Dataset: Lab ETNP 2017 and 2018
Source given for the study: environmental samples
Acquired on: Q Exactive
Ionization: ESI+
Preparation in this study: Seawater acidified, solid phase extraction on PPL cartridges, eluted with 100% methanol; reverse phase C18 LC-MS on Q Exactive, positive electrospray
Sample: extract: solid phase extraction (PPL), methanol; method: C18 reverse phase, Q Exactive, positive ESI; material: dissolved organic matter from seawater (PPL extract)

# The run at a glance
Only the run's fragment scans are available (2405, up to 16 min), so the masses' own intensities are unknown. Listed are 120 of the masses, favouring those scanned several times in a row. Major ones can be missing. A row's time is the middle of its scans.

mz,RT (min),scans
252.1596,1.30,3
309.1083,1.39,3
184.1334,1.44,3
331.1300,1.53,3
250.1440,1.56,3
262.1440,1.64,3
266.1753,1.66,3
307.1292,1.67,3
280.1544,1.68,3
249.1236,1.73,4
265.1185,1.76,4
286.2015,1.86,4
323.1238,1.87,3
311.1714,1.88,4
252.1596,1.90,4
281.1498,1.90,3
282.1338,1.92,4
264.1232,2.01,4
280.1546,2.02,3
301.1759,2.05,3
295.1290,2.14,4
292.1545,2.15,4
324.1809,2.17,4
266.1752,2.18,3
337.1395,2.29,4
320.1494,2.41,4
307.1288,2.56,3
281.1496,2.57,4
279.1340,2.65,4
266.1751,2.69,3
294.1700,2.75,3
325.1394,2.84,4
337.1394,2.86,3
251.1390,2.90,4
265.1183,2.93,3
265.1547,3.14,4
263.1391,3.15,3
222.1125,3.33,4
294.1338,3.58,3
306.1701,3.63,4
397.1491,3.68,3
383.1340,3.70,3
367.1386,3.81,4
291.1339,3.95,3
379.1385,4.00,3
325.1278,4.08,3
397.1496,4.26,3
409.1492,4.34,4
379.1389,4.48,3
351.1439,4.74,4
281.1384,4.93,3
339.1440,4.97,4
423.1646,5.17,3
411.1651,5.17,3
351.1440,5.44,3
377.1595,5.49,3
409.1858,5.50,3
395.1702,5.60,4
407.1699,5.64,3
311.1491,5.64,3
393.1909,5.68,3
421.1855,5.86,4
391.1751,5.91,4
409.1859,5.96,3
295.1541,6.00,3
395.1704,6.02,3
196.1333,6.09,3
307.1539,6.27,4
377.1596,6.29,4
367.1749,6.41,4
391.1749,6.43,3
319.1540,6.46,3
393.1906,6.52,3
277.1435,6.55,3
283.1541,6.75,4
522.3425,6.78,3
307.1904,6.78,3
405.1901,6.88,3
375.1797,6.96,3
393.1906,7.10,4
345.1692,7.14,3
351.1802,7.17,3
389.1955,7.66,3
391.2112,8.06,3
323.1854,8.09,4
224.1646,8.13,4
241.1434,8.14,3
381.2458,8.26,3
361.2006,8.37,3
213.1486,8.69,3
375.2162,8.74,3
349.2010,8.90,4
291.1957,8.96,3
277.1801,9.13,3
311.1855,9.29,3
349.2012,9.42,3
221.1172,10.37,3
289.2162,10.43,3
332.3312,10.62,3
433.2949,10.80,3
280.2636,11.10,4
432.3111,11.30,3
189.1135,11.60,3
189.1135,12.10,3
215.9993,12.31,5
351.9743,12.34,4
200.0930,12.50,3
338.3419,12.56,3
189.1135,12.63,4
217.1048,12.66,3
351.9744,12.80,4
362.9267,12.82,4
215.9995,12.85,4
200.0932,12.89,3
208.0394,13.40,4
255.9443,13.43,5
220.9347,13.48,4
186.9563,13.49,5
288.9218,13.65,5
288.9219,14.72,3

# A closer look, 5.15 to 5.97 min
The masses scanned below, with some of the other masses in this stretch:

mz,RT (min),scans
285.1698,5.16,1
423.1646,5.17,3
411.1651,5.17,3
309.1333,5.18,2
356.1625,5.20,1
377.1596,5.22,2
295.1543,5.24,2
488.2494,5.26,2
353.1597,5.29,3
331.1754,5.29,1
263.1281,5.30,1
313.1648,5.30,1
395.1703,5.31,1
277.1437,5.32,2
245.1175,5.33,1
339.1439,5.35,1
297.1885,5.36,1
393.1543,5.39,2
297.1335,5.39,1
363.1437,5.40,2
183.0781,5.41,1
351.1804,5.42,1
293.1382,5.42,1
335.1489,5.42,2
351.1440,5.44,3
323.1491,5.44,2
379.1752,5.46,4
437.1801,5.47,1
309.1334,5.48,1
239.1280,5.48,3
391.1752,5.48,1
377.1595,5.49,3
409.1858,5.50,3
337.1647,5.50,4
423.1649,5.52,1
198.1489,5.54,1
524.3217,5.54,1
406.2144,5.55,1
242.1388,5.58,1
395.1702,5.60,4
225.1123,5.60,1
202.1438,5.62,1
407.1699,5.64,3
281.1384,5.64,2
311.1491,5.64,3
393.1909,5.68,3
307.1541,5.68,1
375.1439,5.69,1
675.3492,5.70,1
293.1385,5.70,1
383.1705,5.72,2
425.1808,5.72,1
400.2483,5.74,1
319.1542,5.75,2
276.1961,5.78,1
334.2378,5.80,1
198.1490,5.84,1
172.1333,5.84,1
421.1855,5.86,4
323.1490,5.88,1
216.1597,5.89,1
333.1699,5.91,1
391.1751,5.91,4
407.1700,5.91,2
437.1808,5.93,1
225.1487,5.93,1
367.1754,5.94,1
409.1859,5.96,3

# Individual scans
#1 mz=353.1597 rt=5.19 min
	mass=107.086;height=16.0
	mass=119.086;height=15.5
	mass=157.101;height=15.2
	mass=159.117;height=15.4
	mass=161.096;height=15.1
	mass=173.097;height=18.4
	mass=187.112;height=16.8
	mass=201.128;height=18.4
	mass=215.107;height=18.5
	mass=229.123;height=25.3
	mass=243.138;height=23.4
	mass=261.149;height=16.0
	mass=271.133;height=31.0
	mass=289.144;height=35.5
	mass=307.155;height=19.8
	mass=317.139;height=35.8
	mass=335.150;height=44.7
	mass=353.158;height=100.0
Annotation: Likely formula C18H24O7 ([M+H]+, ion C18H25O7+).

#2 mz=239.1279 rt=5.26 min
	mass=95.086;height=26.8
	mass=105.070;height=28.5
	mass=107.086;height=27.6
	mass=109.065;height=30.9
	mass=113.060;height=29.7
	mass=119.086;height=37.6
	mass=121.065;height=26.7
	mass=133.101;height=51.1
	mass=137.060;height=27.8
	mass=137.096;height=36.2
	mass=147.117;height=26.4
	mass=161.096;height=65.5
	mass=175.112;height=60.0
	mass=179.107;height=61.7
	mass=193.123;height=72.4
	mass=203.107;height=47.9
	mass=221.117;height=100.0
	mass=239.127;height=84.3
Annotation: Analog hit: artemisinin | CC1CCC2C(C)C(=O)OC3OC4(C)CCC1C32OO4 | [M+H-H2O]+ | delta -26.0157 | -C2H2. That gives C13H19O4+. Treat the relationship as a lead only.

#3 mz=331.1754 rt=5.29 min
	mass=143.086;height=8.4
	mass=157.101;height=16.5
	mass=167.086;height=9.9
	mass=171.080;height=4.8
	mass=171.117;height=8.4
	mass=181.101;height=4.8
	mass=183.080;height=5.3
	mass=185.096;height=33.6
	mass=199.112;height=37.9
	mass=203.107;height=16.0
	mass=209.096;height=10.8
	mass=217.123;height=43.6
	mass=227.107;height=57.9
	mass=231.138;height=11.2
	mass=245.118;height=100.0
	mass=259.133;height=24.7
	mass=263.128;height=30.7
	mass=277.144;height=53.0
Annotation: Likely formula C16H26O7 ([M+H]+, ion C16H27O7+).

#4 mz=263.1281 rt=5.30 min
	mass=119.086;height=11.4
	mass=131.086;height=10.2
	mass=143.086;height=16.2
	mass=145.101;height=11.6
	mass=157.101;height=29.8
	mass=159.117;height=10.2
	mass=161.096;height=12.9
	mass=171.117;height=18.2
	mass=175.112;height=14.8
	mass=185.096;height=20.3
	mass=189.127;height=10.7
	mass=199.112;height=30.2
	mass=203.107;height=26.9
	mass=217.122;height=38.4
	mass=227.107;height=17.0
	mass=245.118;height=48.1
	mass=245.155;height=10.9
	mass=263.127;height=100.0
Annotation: Ion formula C15H19O4+; adduct and structure open.

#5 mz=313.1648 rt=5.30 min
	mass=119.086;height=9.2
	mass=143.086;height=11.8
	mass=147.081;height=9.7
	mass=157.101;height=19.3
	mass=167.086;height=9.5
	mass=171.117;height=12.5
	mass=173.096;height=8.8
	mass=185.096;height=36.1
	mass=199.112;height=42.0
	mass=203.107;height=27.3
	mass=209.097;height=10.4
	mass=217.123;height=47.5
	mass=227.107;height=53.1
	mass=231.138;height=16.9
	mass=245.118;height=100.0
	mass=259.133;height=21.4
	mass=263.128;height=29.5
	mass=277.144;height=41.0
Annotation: Appears at about the same time as scan 3, and together they fit one molecule, C16H26O7, as [M+H]+ there and [M+H-H2O]+ here. So this ion is probably C16H25O6+.

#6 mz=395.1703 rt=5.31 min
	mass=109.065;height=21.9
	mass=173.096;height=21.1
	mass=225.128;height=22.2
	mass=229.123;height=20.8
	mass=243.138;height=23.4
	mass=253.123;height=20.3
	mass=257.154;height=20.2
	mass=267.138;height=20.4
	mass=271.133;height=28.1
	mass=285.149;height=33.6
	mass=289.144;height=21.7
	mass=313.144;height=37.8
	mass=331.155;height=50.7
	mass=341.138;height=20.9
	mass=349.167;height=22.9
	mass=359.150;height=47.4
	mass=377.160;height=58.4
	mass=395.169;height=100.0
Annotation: Likely formula C20H26O8 ([M+H]+, ion C20H27O8+). Likely class: Prenol lipids.

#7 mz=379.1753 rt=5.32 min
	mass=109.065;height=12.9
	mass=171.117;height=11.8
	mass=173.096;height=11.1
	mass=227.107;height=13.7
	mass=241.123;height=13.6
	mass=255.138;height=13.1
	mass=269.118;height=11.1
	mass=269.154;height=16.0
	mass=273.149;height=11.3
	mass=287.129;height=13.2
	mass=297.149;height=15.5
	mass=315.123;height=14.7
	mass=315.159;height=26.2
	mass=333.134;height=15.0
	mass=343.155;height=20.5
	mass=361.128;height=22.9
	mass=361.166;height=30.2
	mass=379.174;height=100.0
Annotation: Likely formula C20H26O7 ([M+H]+, ion C20H27O7+).

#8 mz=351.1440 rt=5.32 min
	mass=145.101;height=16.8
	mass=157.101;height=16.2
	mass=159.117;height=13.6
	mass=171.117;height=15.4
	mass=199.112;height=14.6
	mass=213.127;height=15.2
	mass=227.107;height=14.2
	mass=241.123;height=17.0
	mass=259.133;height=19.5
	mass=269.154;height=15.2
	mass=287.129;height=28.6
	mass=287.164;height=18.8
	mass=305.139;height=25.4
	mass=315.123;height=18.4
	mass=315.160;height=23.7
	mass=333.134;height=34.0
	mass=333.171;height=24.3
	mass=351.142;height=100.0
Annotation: Fragments: 333.134 C18H21O6+, 287.129 C17H19O4+. Likely formula C18H22O7 ([M+H]+, ion C18H23O7+).

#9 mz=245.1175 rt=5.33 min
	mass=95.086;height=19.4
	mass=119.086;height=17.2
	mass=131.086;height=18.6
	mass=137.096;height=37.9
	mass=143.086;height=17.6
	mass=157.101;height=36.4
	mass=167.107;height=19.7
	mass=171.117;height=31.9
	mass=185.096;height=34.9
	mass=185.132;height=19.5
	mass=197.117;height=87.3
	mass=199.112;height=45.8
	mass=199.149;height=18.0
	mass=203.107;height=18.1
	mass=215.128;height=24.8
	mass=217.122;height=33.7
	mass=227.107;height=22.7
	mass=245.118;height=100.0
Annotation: Mass differences fit CO to 217.122, CH2O2 to 199.112, C2H4O2 to 185.096, C2H2O3 to 171.117. Fragments: 199.112 C14H15O+, 137.096 C9H13O+. Ion formula C15H17O3+; adduct and structure open.

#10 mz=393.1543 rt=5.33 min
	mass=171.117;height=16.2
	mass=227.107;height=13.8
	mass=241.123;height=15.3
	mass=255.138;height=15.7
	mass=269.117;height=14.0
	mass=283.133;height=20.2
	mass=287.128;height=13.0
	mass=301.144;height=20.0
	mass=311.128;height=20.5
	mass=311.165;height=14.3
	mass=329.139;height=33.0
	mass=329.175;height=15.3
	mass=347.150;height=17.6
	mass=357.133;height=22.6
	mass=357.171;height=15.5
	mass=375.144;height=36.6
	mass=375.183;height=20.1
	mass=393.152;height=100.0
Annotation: Assigned ions: 375.144 C20H23O7+, 357.133 C20H21O6+, 329.139 C19H21O5+, 311.128 C19H19O4+, 301.144 C18H21O4+, 283.133 C18H19O3+. Likely formula C20H24O8 ([M+H]+, ion C20H25O8+).

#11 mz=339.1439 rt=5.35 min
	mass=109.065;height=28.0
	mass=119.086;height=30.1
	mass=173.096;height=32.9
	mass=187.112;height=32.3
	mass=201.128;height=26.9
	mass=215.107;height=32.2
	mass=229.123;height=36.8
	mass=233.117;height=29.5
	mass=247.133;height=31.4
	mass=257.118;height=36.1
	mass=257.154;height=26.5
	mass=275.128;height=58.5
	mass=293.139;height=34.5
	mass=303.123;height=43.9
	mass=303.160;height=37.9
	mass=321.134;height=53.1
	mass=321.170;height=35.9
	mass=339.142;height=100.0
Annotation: Assigned ions: 321.134 C17H21O6+, 303.123 C17H19O5+, 293.139 C16H21O5+, 275.128 C16H19O4+, 257.118 C16H17O3+, 229.123 C15H17O2+. Likely formula C17H22O7 ([M+H]+, ion C17H23O7+).

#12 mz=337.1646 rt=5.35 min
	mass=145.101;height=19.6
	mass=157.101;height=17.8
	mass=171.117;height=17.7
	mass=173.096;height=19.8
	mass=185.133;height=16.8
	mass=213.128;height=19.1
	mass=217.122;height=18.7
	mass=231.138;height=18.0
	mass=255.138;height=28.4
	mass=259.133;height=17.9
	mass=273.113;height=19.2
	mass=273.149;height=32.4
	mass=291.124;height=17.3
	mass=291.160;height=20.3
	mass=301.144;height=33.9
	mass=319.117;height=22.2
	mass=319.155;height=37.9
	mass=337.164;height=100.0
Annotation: Fragments: 319.155 C18H23O5+, 301.144 C18H21O4+, 291.160 C17H23O4+, 273.149 C17H21O3+, 255.138 C17H19O2+, 173.096 C12H13O+. Likely formula C18H24O6 ([M+H]+, ion C18H25O6+).

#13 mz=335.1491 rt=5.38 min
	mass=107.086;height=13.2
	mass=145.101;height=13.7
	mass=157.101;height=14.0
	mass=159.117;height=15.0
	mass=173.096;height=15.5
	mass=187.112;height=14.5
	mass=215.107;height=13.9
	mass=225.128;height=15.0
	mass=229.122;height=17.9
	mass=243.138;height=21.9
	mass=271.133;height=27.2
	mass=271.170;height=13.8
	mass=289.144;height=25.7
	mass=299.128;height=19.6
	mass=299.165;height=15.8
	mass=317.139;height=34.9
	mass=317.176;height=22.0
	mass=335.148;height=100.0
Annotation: Ion formula C18H23O6+; adduct and structure open.

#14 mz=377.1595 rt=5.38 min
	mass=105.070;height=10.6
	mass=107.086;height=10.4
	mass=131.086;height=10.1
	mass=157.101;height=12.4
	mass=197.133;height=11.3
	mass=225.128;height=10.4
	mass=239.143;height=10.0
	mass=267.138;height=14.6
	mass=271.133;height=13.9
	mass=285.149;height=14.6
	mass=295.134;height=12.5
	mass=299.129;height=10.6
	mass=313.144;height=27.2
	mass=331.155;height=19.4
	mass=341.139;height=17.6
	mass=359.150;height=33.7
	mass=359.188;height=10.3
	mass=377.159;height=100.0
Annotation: Ion formula C20H25O7+; adduct and structure open.

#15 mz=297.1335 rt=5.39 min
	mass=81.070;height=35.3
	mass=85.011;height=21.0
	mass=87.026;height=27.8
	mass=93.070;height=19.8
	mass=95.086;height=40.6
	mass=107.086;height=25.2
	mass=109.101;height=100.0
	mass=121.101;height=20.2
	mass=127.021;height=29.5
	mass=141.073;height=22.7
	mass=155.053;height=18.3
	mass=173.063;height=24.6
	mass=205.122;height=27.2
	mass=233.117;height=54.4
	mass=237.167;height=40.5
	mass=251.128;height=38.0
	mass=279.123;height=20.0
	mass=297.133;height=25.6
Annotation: Mass differences fit H2O to 279.123, CH2O2 to 251.128, CH2O2 + H2O to 233.117. Peaks explained: 251.128 C14H19O4+, 233.117 C14H17O3+, 109.101 C8H13+, 95.086 C7H11+. Likely formula C15H20O6 ([M+H]+, ion C15H21O6+).

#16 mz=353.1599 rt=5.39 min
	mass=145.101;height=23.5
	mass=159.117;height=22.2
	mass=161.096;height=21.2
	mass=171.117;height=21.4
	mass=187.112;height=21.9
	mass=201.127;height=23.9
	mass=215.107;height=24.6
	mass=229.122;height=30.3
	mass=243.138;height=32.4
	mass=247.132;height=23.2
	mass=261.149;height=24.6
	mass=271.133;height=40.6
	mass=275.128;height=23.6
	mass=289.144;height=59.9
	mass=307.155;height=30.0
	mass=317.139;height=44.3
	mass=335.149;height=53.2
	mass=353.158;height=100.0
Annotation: Fragment formulas: 335.149 C18H23O6+, 289.144 C17H21O4+. Likely formula C18H24O7 ([M+H]+, ion C18H25O7+).

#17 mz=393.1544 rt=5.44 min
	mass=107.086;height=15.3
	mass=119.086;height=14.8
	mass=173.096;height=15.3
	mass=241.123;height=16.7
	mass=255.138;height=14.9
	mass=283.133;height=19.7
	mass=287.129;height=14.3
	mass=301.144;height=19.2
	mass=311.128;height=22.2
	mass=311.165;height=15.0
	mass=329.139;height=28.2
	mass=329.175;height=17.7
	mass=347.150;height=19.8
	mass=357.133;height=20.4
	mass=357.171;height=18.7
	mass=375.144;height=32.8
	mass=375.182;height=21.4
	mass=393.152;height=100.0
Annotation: Likely formula C20H24O8 ([M+H]+, ion C20H25O8+).

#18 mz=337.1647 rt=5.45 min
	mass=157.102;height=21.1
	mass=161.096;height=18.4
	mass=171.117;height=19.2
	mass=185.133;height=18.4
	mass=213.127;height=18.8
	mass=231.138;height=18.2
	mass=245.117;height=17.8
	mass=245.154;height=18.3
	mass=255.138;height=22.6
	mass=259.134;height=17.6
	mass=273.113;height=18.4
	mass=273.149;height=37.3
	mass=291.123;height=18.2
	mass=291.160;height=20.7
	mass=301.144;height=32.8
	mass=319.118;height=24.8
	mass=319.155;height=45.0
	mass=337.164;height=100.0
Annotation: Likely formula C18H24O6 ([M+H]+, ion C18H25O6+).

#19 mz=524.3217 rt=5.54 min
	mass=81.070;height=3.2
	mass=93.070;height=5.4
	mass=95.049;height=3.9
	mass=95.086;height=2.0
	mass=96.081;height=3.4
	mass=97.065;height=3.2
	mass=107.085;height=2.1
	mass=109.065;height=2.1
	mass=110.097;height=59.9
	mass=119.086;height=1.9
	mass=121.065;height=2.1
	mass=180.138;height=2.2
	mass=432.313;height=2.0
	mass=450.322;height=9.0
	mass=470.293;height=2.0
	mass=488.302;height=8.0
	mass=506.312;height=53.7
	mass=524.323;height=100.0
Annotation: Peaks explained: 506.312 C28H44NO7+, 488.302 C28H42NO6+, 450.322 C26H44NO5+, 110.097 C7H12N+. Ion formula C28H46NO8+; adduct and structure open.

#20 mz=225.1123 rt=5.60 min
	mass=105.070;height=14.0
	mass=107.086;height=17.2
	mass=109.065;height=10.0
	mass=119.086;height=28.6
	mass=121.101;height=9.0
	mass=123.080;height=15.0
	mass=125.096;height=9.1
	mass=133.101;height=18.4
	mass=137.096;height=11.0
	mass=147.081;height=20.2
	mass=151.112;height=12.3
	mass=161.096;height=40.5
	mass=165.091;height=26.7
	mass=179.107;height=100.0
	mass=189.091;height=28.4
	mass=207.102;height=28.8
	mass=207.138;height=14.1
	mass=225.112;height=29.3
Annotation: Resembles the [M+H]+ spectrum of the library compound (CC(C(=O)O)=C1CCC2(C)CCC(O)C(C)C2C1=O, m/z 267.1591); the precursor differs by -C3H6. Ion C12H17O4+, neutral C12H16O4. The scaffold is a hypothesis.

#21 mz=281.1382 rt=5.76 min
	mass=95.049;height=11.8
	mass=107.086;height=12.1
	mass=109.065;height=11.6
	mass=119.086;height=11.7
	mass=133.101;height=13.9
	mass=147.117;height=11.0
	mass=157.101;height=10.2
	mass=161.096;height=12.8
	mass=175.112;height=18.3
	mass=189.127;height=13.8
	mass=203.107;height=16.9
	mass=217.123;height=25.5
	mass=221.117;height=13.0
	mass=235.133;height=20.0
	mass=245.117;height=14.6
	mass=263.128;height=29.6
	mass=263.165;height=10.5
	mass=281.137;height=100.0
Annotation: Assigned ions: 263.128 C15H19O4+, 217.123 C14H17O2+. Level 3: related to the [M+H-H2O]+ ion of artemisinin, CC1CCC2C(C)C(=O)OC3OC4(C)CCC1C32OO4, with +O (+15.9949 Da). Ion formula C15H21O5+. The scaffold is a hypothesis.

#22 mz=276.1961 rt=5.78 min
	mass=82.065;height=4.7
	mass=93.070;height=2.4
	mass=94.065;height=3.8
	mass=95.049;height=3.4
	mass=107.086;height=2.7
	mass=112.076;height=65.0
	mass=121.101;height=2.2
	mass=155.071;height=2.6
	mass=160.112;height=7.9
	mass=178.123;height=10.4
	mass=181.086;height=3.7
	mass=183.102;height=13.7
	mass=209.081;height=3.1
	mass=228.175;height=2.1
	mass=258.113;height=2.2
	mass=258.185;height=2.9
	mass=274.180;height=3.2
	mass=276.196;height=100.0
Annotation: Assigned ions: 178.123 C11H16NO+, 160.112 C11H14N+, 112.076 C6H10NO+, 95.049 C6H7O+, 94.065 C6H8N+, 82.065 C5H8N+. Ion formula C17H26NO2+; adduct and structure open.
Ranked candidates for C17H25NO2 [M+H]+:
- Magellanine, CC1=CC(=O)C23CC4CN(C)CCC4C2C(O)CC3C1 (0.07)
- Lycoflexine, CC1CC(=O)C23CCCN4CCCC2(C4)C(=O)CC3C1 (0.06)
- none of these (0.87)

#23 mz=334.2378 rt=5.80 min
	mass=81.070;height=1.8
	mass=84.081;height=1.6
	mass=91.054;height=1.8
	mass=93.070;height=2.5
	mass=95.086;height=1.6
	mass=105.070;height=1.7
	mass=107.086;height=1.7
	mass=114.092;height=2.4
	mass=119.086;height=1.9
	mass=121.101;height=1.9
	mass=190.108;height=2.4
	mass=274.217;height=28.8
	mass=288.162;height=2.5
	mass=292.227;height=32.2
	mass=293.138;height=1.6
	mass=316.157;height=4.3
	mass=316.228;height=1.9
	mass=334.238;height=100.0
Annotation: Peaks explained: 292.227 C18H30NO2+, 274.217 C18H28NO+, 114.092 C6H12NO+, 93.070 C7H9+. Ion formula C20H32NO3+; adduct and structure open.

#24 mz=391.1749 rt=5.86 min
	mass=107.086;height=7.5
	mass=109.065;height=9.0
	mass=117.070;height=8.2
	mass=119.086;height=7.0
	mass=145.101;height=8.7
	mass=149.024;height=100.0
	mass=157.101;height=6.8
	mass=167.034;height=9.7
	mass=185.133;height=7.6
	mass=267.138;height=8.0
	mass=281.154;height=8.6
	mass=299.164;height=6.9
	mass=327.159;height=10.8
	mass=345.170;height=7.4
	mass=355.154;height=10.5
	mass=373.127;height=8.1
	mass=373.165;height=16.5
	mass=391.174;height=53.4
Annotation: Assigned product ions: 373.165 C21H25O6+, 355.154 C21H23O5+, 327.159 C20H23O4+, 149.024 C8H5O3+. Ion formula C21H27O7+; adduct and structure open.

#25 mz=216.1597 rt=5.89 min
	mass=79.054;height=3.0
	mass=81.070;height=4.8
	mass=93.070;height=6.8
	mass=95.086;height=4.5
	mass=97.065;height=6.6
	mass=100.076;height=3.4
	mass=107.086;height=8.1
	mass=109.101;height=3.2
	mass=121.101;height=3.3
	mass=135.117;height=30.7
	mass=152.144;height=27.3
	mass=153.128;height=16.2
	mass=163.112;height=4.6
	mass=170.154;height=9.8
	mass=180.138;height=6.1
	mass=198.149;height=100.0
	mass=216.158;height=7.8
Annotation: Assigned ions: 198.149 C11H20NO2+, 170.154 C10H20NO+, 153.128 C10H17O+, 152.144 C10H18N+, 135.117 C10H15+, 107.086 C8H11+. Likely formula C11H21NO3 ([M+H]+, ion C11H22NO3+).
Ranked candidates for C11H21NO3 [M+H]+:
- 11-amino-11-oxoundecanoic acid, NC(=O)CCCCCCCCCC(=O)O (in silico) (0.19)
- 11-amino-2-oxoundecanoic acid, NCCCCCCCCCC(=O)C(=O)O (0.03)
- none of these (0.78)

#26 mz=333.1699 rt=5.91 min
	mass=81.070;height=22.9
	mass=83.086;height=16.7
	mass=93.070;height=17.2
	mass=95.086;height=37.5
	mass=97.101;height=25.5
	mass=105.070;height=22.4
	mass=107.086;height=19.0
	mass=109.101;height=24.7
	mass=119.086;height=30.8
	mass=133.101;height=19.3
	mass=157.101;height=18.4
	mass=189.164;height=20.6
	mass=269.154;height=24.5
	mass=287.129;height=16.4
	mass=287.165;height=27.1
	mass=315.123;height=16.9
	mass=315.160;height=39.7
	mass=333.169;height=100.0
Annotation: Ion formula C19H25O5+; adduct and structure open.

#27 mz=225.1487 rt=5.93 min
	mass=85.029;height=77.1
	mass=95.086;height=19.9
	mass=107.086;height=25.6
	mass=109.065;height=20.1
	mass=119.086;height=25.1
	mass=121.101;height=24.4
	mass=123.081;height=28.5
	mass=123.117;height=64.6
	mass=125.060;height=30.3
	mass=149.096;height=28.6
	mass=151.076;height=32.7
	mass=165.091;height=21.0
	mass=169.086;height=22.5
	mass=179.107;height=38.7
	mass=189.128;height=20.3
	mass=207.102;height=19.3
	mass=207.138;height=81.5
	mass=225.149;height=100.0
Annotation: Assigned ions: 207.138 C13H19O2+, 179.107 C11H15O2+, 151.076 C9H11O2+, 125.060 C7H9O2+, 123.117 C9H15+, 85.029 C4H5O2+. Likely formula C13H20O3 ([M+H]+, ion C13H21O3+).

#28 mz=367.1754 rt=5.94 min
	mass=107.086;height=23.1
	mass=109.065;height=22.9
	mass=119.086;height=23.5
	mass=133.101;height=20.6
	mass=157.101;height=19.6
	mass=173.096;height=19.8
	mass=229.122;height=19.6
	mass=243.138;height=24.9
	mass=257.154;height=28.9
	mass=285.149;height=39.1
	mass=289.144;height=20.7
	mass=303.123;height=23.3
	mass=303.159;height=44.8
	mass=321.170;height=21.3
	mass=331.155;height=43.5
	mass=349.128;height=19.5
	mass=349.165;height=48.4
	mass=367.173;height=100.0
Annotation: Ion formula C19H27O7+; adduct and structure open.

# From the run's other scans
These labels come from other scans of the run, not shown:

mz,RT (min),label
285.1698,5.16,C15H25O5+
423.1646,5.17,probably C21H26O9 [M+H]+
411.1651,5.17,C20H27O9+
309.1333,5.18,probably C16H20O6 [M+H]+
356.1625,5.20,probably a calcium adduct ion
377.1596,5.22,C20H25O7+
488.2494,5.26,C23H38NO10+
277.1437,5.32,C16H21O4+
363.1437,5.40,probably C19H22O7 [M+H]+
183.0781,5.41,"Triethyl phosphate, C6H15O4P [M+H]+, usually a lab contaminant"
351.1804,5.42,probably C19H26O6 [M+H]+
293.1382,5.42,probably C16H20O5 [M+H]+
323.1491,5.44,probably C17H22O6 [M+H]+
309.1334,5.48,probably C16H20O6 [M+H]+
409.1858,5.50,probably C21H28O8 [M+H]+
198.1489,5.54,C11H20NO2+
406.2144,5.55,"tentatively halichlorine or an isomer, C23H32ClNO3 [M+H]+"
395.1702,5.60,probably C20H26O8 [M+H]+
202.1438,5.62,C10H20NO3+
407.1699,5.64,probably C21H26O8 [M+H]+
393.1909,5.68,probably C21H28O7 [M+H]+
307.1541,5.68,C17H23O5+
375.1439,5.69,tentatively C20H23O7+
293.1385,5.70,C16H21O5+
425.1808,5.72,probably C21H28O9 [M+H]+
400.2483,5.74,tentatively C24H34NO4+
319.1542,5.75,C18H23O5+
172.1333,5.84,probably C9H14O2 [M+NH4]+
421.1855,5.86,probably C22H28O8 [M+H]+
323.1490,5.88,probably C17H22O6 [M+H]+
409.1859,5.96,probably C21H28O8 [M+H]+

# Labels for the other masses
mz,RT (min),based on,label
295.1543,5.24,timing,probably [M+H-2H2O]+ of the molecule that gives 331.1754 (C16H26O7)
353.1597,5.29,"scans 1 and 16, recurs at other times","probably C18H24O7 [M+H]+ (perhaps background, or a peak's tail)"
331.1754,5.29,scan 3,probably C16H26O7 [M+H]+
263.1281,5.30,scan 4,C15H19O4+
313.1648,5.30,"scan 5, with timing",probably [M+H-H2O]+ of the molecule that gives 331.1754 (C16H26O7)
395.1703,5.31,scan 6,probably C20H26O8 [M+H]+
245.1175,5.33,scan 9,C15H17O3+
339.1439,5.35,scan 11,probably C17H22O7 [M+H]+
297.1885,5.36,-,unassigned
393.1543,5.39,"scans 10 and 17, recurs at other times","probably C20H24O8 [M+H]+ (perhaps background, or a peak's tail)"
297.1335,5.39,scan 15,probably C15H20O6 [M+H]+
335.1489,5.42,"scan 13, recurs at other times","C18H23O6+ (perhaps background, or a peak's tail)"
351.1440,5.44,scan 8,probably C18H22O7 [M+H]+
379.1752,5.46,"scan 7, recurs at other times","probably C20H26O7 [M+H]+ (perhaps background, or a peak's tail)"
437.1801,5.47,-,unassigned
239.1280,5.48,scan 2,C13H19O4+
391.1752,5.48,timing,probably [M+H-H2O]+ of the molecule that gives 409.1858 (C21H28O8)
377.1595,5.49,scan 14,C20H25O7+
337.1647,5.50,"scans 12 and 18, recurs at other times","probably C18H24O6 [M+H]+ (perhaps background, or a peak's tail)"
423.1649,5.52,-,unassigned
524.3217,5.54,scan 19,C28H46NO8+
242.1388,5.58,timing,probably [M+NH4]+ of the molecule that gives 225.1123 (C12H16O4)
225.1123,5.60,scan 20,probably C12H16O4 [M+H]+
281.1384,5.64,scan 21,C15H21O5+
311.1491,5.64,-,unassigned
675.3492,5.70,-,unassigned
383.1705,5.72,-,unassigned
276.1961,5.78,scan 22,C17H26NO2+
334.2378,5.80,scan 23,C20H32NO3+
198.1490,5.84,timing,probably [M+H-H2O]+ of the molecule that gives 216.1597 (C11H21NO3)
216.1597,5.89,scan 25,probably C11H21NO3 [M+H]+
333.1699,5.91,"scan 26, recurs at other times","C19H25O5+ (perhaps background, or a peak's tail)"
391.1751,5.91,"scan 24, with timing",probably [M+H-H2O]+ of the molecule that gives 409.1859 (C21H28O8)
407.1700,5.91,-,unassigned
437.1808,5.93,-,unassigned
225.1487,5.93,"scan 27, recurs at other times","probably C13H20O3 [M+H]+ (perhaps background, or a peak's tail)"
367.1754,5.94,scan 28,C19H27O7+

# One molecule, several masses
- At 5.29 min, 3 masses probably come from one molecule, C16H26O7: 331.1754 [M+H]+, 313.1648 [M+H-H2O]+ and 295.1543 [M+H-2H2O]+.
- At 5.50 min, 2 masses probably come from one molecule, C21H28O8: 409.1858 [M+H]+ and 391.1752 [M+H-H2O]+.
- At 5.60 min, 2 masses probably come from one molecule, C12H16O4: 225.1123 [M+H]+ and 242.1388 [M+NH4]+.
- At 5.89 min, 2 masses probably come from one molecule, C11H21NO3: 216.1597 [M+H]+ and 198.1490 [M+H-H2O]+.
- At 5.96 min, 2 masses probably come from one molecule, C21H28O8: 409.1859 [M+H]+ and 391.1751 [M+H-H2O]+.